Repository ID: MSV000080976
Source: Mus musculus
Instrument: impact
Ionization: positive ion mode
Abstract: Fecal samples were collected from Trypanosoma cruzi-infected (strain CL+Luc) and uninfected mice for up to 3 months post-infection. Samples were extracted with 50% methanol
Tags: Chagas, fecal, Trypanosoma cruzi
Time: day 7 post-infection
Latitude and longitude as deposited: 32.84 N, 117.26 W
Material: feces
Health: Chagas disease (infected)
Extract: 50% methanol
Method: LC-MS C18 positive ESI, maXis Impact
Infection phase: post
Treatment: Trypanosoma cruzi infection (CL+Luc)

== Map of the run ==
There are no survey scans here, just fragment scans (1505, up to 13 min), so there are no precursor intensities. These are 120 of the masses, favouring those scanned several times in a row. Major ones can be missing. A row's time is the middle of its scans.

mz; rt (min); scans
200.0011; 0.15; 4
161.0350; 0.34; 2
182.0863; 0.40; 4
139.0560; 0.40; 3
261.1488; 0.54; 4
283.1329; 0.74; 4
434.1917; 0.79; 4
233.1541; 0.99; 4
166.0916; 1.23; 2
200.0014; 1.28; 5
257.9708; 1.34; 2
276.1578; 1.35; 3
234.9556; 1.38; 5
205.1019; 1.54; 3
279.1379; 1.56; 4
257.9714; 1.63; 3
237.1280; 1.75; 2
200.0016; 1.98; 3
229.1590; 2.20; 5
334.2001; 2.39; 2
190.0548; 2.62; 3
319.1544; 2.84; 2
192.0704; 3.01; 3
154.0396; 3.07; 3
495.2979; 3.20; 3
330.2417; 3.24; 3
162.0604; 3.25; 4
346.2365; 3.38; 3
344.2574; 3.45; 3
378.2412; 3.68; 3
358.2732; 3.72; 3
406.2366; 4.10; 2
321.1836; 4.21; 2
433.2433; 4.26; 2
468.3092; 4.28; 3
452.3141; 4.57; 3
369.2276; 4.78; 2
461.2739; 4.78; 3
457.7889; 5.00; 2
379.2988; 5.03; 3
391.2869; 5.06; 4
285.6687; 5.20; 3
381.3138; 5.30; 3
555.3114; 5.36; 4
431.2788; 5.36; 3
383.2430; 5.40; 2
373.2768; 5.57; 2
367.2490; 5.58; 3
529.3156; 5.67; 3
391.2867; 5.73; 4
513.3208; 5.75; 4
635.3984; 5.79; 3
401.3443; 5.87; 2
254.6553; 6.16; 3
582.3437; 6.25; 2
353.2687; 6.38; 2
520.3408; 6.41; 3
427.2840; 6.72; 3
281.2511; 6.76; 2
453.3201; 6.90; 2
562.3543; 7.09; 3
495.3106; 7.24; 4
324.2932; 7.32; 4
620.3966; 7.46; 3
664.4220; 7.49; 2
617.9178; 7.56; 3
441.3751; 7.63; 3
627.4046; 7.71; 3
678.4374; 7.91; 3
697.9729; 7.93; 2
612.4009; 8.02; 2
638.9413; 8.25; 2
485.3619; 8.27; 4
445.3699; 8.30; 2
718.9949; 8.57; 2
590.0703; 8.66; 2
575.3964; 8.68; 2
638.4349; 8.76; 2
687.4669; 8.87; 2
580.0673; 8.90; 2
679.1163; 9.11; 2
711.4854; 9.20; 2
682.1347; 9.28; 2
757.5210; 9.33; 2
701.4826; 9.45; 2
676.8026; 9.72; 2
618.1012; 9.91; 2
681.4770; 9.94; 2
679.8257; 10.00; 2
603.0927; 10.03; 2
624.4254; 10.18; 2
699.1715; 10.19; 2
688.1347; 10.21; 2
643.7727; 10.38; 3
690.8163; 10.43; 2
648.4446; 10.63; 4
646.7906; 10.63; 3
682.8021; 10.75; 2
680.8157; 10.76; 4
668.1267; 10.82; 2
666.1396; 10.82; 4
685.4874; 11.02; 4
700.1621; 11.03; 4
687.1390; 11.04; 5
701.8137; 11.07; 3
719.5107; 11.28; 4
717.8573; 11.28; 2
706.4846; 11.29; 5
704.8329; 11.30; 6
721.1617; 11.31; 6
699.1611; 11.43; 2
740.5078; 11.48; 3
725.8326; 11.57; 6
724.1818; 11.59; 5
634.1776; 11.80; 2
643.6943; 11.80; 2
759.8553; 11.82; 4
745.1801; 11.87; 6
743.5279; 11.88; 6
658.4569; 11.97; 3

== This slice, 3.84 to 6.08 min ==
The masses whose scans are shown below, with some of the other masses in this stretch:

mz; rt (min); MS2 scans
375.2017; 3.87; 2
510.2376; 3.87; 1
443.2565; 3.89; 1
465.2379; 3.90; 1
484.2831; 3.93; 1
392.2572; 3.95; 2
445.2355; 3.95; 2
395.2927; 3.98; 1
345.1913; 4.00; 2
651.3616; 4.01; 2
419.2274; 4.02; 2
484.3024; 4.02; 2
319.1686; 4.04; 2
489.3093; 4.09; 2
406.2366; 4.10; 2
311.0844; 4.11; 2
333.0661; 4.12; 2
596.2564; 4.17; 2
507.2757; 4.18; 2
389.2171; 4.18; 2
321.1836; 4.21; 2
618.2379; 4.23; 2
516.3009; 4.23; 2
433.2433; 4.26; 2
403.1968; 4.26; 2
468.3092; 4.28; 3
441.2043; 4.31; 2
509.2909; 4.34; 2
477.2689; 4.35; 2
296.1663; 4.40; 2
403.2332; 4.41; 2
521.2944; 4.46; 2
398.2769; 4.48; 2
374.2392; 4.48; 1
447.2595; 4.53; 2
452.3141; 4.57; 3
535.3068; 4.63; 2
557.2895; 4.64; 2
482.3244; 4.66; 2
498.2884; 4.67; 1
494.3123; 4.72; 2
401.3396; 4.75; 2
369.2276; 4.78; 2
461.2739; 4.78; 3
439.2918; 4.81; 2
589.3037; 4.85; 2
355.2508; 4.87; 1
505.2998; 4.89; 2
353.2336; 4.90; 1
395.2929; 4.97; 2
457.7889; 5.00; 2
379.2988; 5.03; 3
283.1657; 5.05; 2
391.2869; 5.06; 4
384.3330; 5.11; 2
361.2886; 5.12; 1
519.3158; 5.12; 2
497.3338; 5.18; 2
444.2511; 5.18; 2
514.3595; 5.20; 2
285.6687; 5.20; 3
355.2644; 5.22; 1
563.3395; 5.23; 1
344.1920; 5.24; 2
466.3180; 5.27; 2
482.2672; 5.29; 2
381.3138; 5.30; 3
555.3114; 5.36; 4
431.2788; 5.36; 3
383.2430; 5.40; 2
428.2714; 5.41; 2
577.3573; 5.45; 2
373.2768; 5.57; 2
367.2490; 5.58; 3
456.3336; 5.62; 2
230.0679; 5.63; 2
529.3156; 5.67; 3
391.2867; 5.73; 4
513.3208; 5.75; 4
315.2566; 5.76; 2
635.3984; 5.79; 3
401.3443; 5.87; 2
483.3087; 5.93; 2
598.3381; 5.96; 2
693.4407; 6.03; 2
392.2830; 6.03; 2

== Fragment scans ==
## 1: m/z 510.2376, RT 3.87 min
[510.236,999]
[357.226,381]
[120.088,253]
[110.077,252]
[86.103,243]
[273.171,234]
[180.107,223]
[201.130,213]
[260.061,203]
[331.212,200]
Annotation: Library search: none. Formula: undetermined.

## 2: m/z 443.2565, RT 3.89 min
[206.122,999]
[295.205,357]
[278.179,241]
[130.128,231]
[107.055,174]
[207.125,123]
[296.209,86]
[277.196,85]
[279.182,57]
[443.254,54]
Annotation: Ion formula probably C25H35N2O5+. This scan alone may not settle the call. Much of the strong signal is not assigned to this ion.

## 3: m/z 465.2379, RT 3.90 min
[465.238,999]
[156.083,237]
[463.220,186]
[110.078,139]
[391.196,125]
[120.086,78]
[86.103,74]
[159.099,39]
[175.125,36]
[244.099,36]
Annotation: Ion formula probably C25H34N2NaO5+. This ion alone may not settle the call.

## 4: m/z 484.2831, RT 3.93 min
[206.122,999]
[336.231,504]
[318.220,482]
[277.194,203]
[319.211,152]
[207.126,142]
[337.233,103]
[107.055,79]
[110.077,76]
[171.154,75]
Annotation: Ion formula C27H38N3O5+; adduct and structure open. This scan alone may not settle the call.
Peak assignments:
- 318.220 C18H28N3O2+

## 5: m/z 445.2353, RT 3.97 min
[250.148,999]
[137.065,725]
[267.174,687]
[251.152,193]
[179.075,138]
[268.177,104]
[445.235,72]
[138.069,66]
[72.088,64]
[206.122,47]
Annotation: [M+H]+ of C24H32N2O6; best candidate, uncertain: JBIR-94, COc1cc(CCC(=O)NCCCCNC(=O)CCc2ccc(O)c(OC)c2)ccc1O. Likely class: Phenols.
Ranked candidates for C24H32N2O6 [M+H]+:
- 61% JBIR-94, COc1cc(CCC(=O)NCCCCNC(=O)CCc2ccc(O)c(OC)c2)ccc1O
- 3% COc1ccc(CCC(=O)NCCCCNC(=O)CCc2ccc(OC)c(O)c2)cc1O (in silico)
- 36% other

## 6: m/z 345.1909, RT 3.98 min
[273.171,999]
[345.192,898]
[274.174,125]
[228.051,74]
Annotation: Ion formula probably C21H29O2S+. This scan alone may not settle the call.
Peak assignments:
- 345.192 C21H29O2S+ precursor
- 273.171 C18H25S+ (C3H4O2 lost)
Ranked candidates for C21H28O2S [M+H]+:
- 25% CC(=O)C1CCC2C3CC4SCC5(CCC(=O)C=C45)C3CCC12C
- 5% CC(=O)C1CCC2C3CC4=C5CC(=O)CCC5(CS4)C3CCC12C
- 70% other

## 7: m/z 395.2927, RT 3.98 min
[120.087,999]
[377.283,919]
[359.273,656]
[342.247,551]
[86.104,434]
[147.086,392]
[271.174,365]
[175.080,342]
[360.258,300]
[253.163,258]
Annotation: Ion C22H39N2O4+, likely [M+H]+ of C22H38N2O4; structure open. Much of the strong signal is not assigned to this ion.

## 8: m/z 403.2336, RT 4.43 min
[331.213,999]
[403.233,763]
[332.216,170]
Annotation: Ion C18H36NaO8+, likely [M+Na]+ of C18H36O8; structure open.

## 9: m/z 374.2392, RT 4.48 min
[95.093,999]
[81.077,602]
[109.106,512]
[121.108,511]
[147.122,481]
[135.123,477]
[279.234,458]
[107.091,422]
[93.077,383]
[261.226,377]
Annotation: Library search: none. Formula: undetermined.

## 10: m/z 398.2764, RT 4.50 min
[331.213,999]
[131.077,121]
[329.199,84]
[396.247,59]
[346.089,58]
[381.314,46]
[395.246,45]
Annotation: Elutes with scan 8, and together they fit one molecule, C18H36O8, as [M+Na]+ there and [M+NH4]+ here. That would make the ion C18H40NO8+.
Peak assignments:
- 331.213 C17H31O6+

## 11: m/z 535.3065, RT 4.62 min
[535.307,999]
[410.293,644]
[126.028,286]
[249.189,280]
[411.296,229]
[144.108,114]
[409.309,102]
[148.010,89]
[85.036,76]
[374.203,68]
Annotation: Ion formula probably C25H47N2O8S+.
Peak assignments:
- 374.203 C18H32NO5S+
Ranked candidates for C25H46N2O8S [M+H]+:
- 22% C[N+](C)(C)CC(CC(=O)[O-])OC(=O)CCCCCCCC=CCCCCCC(=O)NCCS(=O)(=O)O (in silico)
- 78% other

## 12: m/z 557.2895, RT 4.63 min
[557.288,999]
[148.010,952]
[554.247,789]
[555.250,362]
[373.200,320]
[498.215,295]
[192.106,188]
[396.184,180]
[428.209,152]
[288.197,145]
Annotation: Ion formula probably C25H46N2NaO8S+. This ion alone may not settle the call.
Peak assignments:
- 557.288 C25H46N2NaO8S+ precursor
- 498.215 C22H37NNaO8S+ (C3H9N lost)
- 396.184 C18H31NNaO5S+
- 192.106 C8H18NO2S+

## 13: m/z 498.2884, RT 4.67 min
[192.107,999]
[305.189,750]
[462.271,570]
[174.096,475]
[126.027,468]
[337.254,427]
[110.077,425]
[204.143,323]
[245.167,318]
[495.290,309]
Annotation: Likely Taurocholic acid, CC(CCC(=O)NCCS(=O)(=O)O)C1CCC2C3C(O)CC4CC(O)CCC4(C)C3CC(O)C12C or a close isomer (C26H45NO7S, [M+H-H2O]+). Likely class: Steroids and steroid derivatives. This scan alone may not settle the call.
Peak assignments:
- 462.271 C26H40NO4S+ (2 H2O lost)
- 337.254 C24H33O+
- 204.143 C10H22NOS+
- 192.107 C8H18NO2S+
- 174.096 C8H16NOS+
Ranked candidates for C26H45NO7S [M+H-H2O]+:
- 43% Taurocholic acid, CC(CCC(=O)NCCS(=O)(=O)O)C1CCC2C3C(O)CC4CC(O)CCC4(C)C3CC(O)C12C
- 7% CC(CCC(=O)NCCS(=O)(=O)O)C1CCC2(O)C3C(O)CC4CC(O)CCC4(C)C3CCC12C
- 50% other

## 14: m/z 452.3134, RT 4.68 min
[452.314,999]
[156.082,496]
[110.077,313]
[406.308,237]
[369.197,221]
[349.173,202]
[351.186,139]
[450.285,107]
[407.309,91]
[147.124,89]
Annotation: Ion formula probably C24H42N3O5+. This scan alone may not settle the call.

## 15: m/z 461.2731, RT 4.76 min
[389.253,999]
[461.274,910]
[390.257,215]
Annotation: Ion C21H42NaO9+, likely [M+Na]+ of C21H42O9; structure open.
Ranked candidates for C21H42O9 [M+Na]+:
- 24% CC(O)COC(C)COC(C)COC(C)COC(C)COC(C)COCCC(=O)O
- 11% CC(O)COC(C)COC(C)COC(C)COC(C)COC(C)COC(C)C(=O)O (in silico)
- 65% other

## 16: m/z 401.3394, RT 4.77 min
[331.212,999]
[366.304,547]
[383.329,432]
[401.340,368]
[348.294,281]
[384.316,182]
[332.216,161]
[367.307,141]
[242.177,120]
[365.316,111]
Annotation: Ion C22H45N2O4+, likely [M+H]+ of C22H44N2O4; structure open.
Peak assignments:
- 401.340 C22H45N2O4+ precursor
- 384.316 C22H42NO4+ (NH3 lost)
- 383.329 C22H43N2O3+ (H2O lost)
- 366.304 C22H40NO3+ (H2O + NH3 lost)
- 365.316 C22H41N2O2+ (2 H2O lost)
- 348.294 C22H38NO2+ (2 H2O + NH3 lost)
- 242.177 C13H24NO3+

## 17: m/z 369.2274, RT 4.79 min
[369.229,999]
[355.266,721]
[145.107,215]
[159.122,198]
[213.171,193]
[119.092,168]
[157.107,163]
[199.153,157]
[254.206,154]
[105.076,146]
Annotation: Ion formula C18H34NaO6+; adduct and structure open. This ion alone may not settle the call. Much of the strong signal is not assigned to this ion.

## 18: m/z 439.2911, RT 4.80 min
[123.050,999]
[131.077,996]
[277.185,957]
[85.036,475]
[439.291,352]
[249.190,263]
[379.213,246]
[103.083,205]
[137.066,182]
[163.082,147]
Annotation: Elutes with scan 15, and together they fit one molecule, C21H42O9, as [M+Na]+ there and [M+H]+ here. That would make the ion C21H43O9+.

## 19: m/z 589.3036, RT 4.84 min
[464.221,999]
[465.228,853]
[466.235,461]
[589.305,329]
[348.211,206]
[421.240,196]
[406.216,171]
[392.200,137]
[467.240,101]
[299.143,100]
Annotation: Ion C33H41N4O6+, likely [M+H]+ of C33H40N4O6; structure open. Likely class: Tetrapyrroles and derivatives.
Peak assignments:
- 589.305 C33H41N4O6+ precursor
- 466.235 C26H32N3O5+
- 465.228 C28H33O6+
- 348.211 C22H26N3O+
Ranked candidates for C33H40N4O6 [M+H]+:
- 13% CC=C1C(=CC2=NC(=Cc3[nH]c(CC4NC(=O)C(CC)=C4C)c(C)c3CCC(=O)O)C(CCC(=O)O)=C2C)NC(=O)C1C (in silico)
- 87% other

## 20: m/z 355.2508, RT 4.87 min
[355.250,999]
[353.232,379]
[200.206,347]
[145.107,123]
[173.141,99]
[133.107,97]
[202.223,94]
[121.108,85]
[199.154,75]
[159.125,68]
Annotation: Ion formula probably C20H35O5+.

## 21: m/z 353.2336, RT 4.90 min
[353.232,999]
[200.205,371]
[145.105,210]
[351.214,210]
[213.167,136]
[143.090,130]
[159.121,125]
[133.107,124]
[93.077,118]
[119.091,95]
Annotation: Ion formula C20H33O5+; adduct and structure open. This scan alone may not settle the call.

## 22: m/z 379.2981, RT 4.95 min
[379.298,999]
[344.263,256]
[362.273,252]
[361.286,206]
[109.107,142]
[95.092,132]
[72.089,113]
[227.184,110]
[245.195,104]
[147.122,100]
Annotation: Ion formula probably C22H39N2O3+. This scan alone may not settle the call.

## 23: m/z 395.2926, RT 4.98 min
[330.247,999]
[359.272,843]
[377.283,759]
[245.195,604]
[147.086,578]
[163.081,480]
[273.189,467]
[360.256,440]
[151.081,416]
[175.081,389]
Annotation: Ion formula C22H39N2O4+; adduct and structure open. This scan alone may not settle the call. Much of the strong signal is not assigned to this ion.

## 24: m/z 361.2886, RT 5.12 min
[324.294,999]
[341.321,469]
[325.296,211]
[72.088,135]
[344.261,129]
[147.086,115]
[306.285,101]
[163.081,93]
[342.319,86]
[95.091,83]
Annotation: Ion formula probably C22H37N2O2+. This scan alone may not settle the call. Much of the strong signal is not assigned to this ion.

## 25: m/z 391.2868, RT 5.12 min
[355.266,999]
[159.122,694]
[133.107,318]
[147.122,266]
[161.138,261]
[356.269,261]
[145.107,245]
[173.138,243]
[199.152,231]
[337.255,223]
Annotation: Ion formula C24H39O4+; adduct and structure open. Much of the strong signal is not assigned to this ion.

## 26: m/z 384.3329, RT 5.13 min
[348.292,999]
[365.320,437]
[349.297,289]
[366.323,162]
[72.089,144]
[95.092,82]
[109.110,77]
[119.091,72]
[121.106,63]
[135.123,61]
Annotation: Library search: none. Formula: undetermined.

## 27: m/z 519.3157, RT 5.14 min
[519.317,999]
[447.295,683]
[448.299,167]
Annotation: Ion C24H48NaO10+, likely [M+Na]+ of C24H48O10; structure open. Likely class: Carboxylic acids and derivatives.
Ranked candidates for C24H48O10 [M+Na]+:
- 22% CC(O)COC(C)COC(C)COC(C)COC(C)COC(C)COC(C)COCCC(=O)O
- 4% CC(O)COC(C)COC(C)COC(C)COC(C)COC(C)COC(C)COC(C)C(=O)O (in silico)
- 3% CCCCCCCOCCOCCOCCOCCOCCOCCOCCOCCC(=O)O
- 3% CC(CO)OCC(C)OCC(C)OCC(C)OCC(C)OCC(C)OCC(C)OCCC(=O)O (in silico)
- 68% other

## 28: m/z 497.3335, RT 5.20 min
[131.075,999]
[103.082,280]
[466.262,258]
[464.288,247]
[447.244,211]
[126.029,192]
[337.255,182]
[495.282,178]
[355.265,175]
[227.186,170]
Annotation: Comes out with scan 27, and the two masses fit one molecule, C24H48O10, as [M+Na]+ there and [M+H]+ here. That would make the ion C24H49O10+.

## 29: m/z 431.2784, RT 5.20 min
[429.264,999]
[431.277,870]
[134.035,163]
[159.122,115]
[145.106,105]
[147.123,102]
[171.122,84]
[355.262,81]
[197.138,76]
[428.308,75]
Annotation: Ion formula probably C24H40NaO5+. This scan alone may not settle the call.

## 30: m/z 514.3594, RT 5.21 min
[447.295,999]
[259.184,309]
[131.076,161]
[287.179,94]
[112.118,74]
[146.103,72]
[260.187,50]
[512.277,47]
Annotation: Appears at about the same time as scan 27, and the two masses fit one molecule, C24H48O10, as [M+Na]+ there and [M+NH4]+ here. That would make the ion C24H52NO10+.
Peak assignments:
- 447.295 C23H43O8+
Ranked candidates for C24H48O10 [M+NH4]+:
- 13% CC(O)COC(C)COC(C)COC(C)COC(C)COC(C)COC(C)COC(C)C(=O)O (in silico)
- 87% other

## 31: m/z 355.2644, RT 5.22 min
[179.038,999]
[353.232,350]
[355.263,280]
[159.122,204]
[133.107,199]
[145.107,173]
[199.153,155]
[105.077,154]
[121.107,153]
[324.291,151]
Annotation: Ion C24H35O2+, likely [M+H-2H2O]+ of C24H38O4; structure open. Much of the strong signal is not assigned to this ion.

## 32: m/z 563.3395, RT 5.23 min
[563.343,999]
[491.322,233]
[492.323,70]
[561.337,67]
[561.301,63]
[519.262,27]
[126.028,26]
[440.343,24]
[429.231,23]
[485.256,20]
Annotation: Ion formula probably C27H51N2O8S+. This scan alone may not settle the call.
Peak assignments:
- 563.343 C27H51N2O8S+ precursor
- 491.322 C24H47N2O6S+ (C3H4O2 lost)
- 485.256 C25H41O7S+
- 440.343 C25H46NO5+
Ranked candidates for C27H50N2O8S [M+H]+:
- 12% C[N+](C)(C)CC(CC(=O)[O-])OC(=O)CCCCCCCC=CCCCCCCCC(=O)NCCS(=O)(=O)O (in silico)
- 88% other

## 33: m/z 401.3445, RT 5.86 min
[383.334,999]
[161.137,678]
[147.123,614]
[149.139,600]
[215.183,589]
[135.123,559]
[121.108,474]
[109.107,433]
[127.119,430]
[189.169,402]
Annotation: Ion formula C27H45O2+; adduct and structure open. Much of the strong signal is not assigned to this ion.

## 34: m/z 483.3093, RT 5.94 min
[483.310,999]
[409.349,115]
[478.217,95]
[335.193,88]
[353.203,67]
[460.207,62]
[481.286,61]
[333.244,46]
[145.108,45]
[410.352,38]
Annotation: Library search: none. Formula: undetermined. Low-mass fragments fit 145.108 C5H13N4O+.

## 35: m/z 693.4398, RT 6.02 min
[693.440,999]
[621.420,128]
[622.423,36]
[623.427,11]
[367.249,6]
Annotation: Ion C33H66NaO13+, likely [M+Na]+ of C33H66O13; structure open. This ion alone may not settle the call.

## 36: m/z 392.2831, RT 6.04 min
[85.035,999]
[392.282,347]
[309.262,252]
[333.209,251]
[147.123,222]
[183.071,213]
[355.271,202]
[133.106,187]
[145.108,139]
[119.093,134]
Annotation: Ion formula probably C23H38NO4+. Much of the strong signal is not assigned to this ion.

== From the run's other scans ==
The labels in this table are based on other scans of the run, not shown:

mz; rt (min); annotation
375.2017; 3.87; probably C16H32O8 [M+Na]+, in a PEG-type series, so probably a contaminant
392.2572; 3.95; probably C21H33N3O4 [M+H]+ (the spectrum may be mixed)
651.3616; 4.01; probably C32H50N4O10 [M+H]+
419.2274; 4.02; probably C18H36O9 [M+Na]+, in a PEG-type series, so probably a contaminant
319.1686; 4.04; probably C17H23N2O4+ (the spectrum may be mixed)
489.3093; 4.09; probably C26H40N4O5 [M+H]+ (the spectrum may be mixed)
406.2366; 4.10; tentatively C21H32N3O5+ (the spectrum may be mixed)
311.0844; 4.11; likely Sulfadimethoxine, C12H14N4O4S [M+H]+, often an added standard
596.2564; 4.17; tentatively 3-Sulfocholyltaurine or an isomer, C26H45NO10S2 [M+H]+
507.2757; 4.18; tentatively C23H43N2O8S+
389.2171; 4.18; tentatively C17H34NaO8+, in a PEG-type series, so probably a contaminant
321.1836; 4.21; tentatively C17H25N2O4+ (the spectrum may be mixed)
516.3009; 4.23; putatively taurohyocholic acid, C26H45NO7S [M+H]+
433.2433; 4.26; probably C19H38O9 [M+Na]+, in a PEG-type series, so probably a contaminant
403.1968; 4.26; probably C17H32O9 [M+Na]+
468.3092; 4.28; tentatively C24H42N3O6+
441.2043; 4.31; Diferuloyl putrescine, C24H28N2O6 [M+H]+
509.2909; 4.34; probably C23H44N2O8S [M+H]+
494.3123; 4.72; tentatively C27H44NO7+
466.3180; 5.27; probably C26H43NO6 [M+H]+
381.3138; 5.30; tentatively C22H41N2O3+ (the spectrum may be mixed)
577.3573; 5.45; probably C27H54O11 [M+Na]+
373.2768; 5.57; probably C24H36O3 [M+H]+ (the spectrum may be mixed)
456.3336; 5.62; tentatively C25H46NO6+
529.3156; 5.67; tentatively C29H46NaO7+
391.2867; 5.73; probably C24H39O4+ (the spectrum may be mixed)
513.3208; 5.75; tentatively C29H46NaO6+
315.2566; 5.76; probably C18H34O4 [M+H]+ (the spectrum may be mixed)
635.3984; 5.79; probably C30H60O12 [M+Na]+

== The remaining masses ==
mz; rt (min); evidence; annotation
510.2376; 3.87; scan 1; unknown
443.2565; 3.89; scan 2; tentatively C25H35N2O5+ (the spectrum may be mixed)
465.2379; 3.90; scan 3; tentatively C25H34N2NaO5+
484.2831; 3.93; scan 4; probably C27H38N3O5+
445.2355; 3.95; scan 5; tentatively JBIR-94, C24H32N2O6 [M+H]+
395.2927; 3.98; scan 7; probably C22H38N2O4 [M+H]+ (the spectrum may be mixed)
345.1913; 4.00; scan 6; tentatively C21H29O2S+, in a PEG-type series, so probably a contaminant
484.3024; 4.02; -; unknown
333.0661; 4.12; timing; probably [M+Na]+ of the molecule that gives 311.0844 (likely Sulfadimethoxine), often an added standard
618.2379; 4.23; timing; probably [M+Na]+ of the molecule that gives 596.2564 (tentatively 3-Sulfocholyltaurine or an isomer)
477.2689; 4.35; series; probably an ethoxylated polymer, in a series 44.026 Da apart in neutral mass
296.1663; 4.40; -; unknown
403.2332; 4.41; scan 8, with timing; probably [M+Na]+ of the molecule that gives 398.2769 (C18H36O8)
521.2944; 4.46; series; probably an ethoxylated polymer, in a series 44.026 Da apart in neutral mass
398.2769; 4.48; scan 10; probably C18H36O8 [M+NH4]+
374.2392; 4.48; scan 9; unknown
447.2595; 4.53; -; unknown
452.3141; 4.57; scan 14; tentatively C24H42N3O5+
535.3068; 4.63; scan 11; tentatively C25H47N2O8S+
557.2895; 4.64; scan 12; tentatively C25H46N2NaO8S+
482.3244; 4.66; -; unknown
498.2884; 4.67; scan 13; likely Taurocholic acid or an isomer, C26H45NO7S [M+H-H2O]+
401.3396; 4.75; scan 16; probably C22H44N2O4 [M+H]+
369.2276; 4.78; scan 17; probably C18H34NaO6+ (the spectrum may be mixed)
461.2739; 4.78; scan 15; probably C21H42O9 [M+Na]+
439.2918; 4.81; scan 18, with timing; probably [M+H]+ of the molecule that gives 461.2739 (C21H42O9)
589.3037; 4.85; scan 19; probably C33H40N4O6 [M+H]+
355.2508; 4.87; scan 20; tentatively C20H35O5+
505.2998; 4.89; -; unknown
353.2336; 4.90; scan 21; probably C20H33O5+
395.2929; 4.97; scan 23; probably C22H39N2O4+ (the spectrum may be mixed)
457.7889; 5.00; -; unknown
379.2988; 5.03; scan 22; tentatively C22H39N2O3+
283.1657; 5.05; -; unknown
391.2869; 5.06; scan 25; probably C24H39O4+ (the spectrum may be mixed)
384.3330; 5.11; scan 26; unknown
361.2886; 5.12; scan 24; tentatively C22H37N2O2+ (the spectrum may be mixed)
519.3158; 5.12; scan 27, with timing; probably [M+Na]+ of the molecule that gives 514.3595 (C24H48O10)
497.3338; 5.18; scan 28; tentatively C24H49O10+ (the spectrum may be mixed)
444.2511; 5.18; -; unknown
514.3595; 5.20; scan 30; probably C24H48O10 [M+NH4]+
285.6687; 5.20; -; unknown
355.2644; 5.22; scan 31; probably C24H38O4 [M+H-2H2O]+ (the spectrum may be mixed)
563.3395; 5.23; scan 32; tentatively C27H51N2O8S+
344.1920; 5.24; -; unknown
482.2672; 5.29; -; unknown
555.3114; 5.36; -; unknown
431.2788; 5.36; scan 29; tentatively C24H40NaO5+
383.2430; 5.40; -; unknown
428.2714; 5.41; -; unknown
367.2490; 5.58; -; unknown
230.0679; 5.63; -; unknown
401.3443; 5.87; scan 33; probably C27H45O2+ (the spectrum may be mixed)
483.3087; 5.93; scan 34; unknown
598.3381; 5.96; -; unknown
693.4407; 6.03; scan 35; probably C33H66O13 [M+Na]+
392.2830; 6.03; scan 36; tentatively C23H38NO4+ (the spectrum may be mixed)

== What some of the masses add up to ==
- At 4.11 min, 2 masses probably come from one molecule, likely Sulfadimethoxine (C12H14N4O4S), often an added standard: 311.0844 [M+H]+ and 333.0661 [M+Na]+.
- At 4.17 min, 2 masses probably come from one molecule, tentatively 3-Sulfocholyltaurine or an isomer (C26H45NO10S2): 596.2564 [M+H]+ and 618.2379 [M+Na]+.
- At 4.48 min, 2 masses probably come from one molecule, C18H36O8: 398.2769 [M+NH4]+ and 403.2332 [M+Na]+.
- At 4.78 min, 2 masses probably come from one molecule, C21H42O9: 461.2739 [M+Na]+ and 439.2918 [M+H]+.
- At 5.20 min, 2 masses probably come from one molecule, C24H48O10: 514.3595 [M+NH4]+ and 519.3158 [M+Na]+.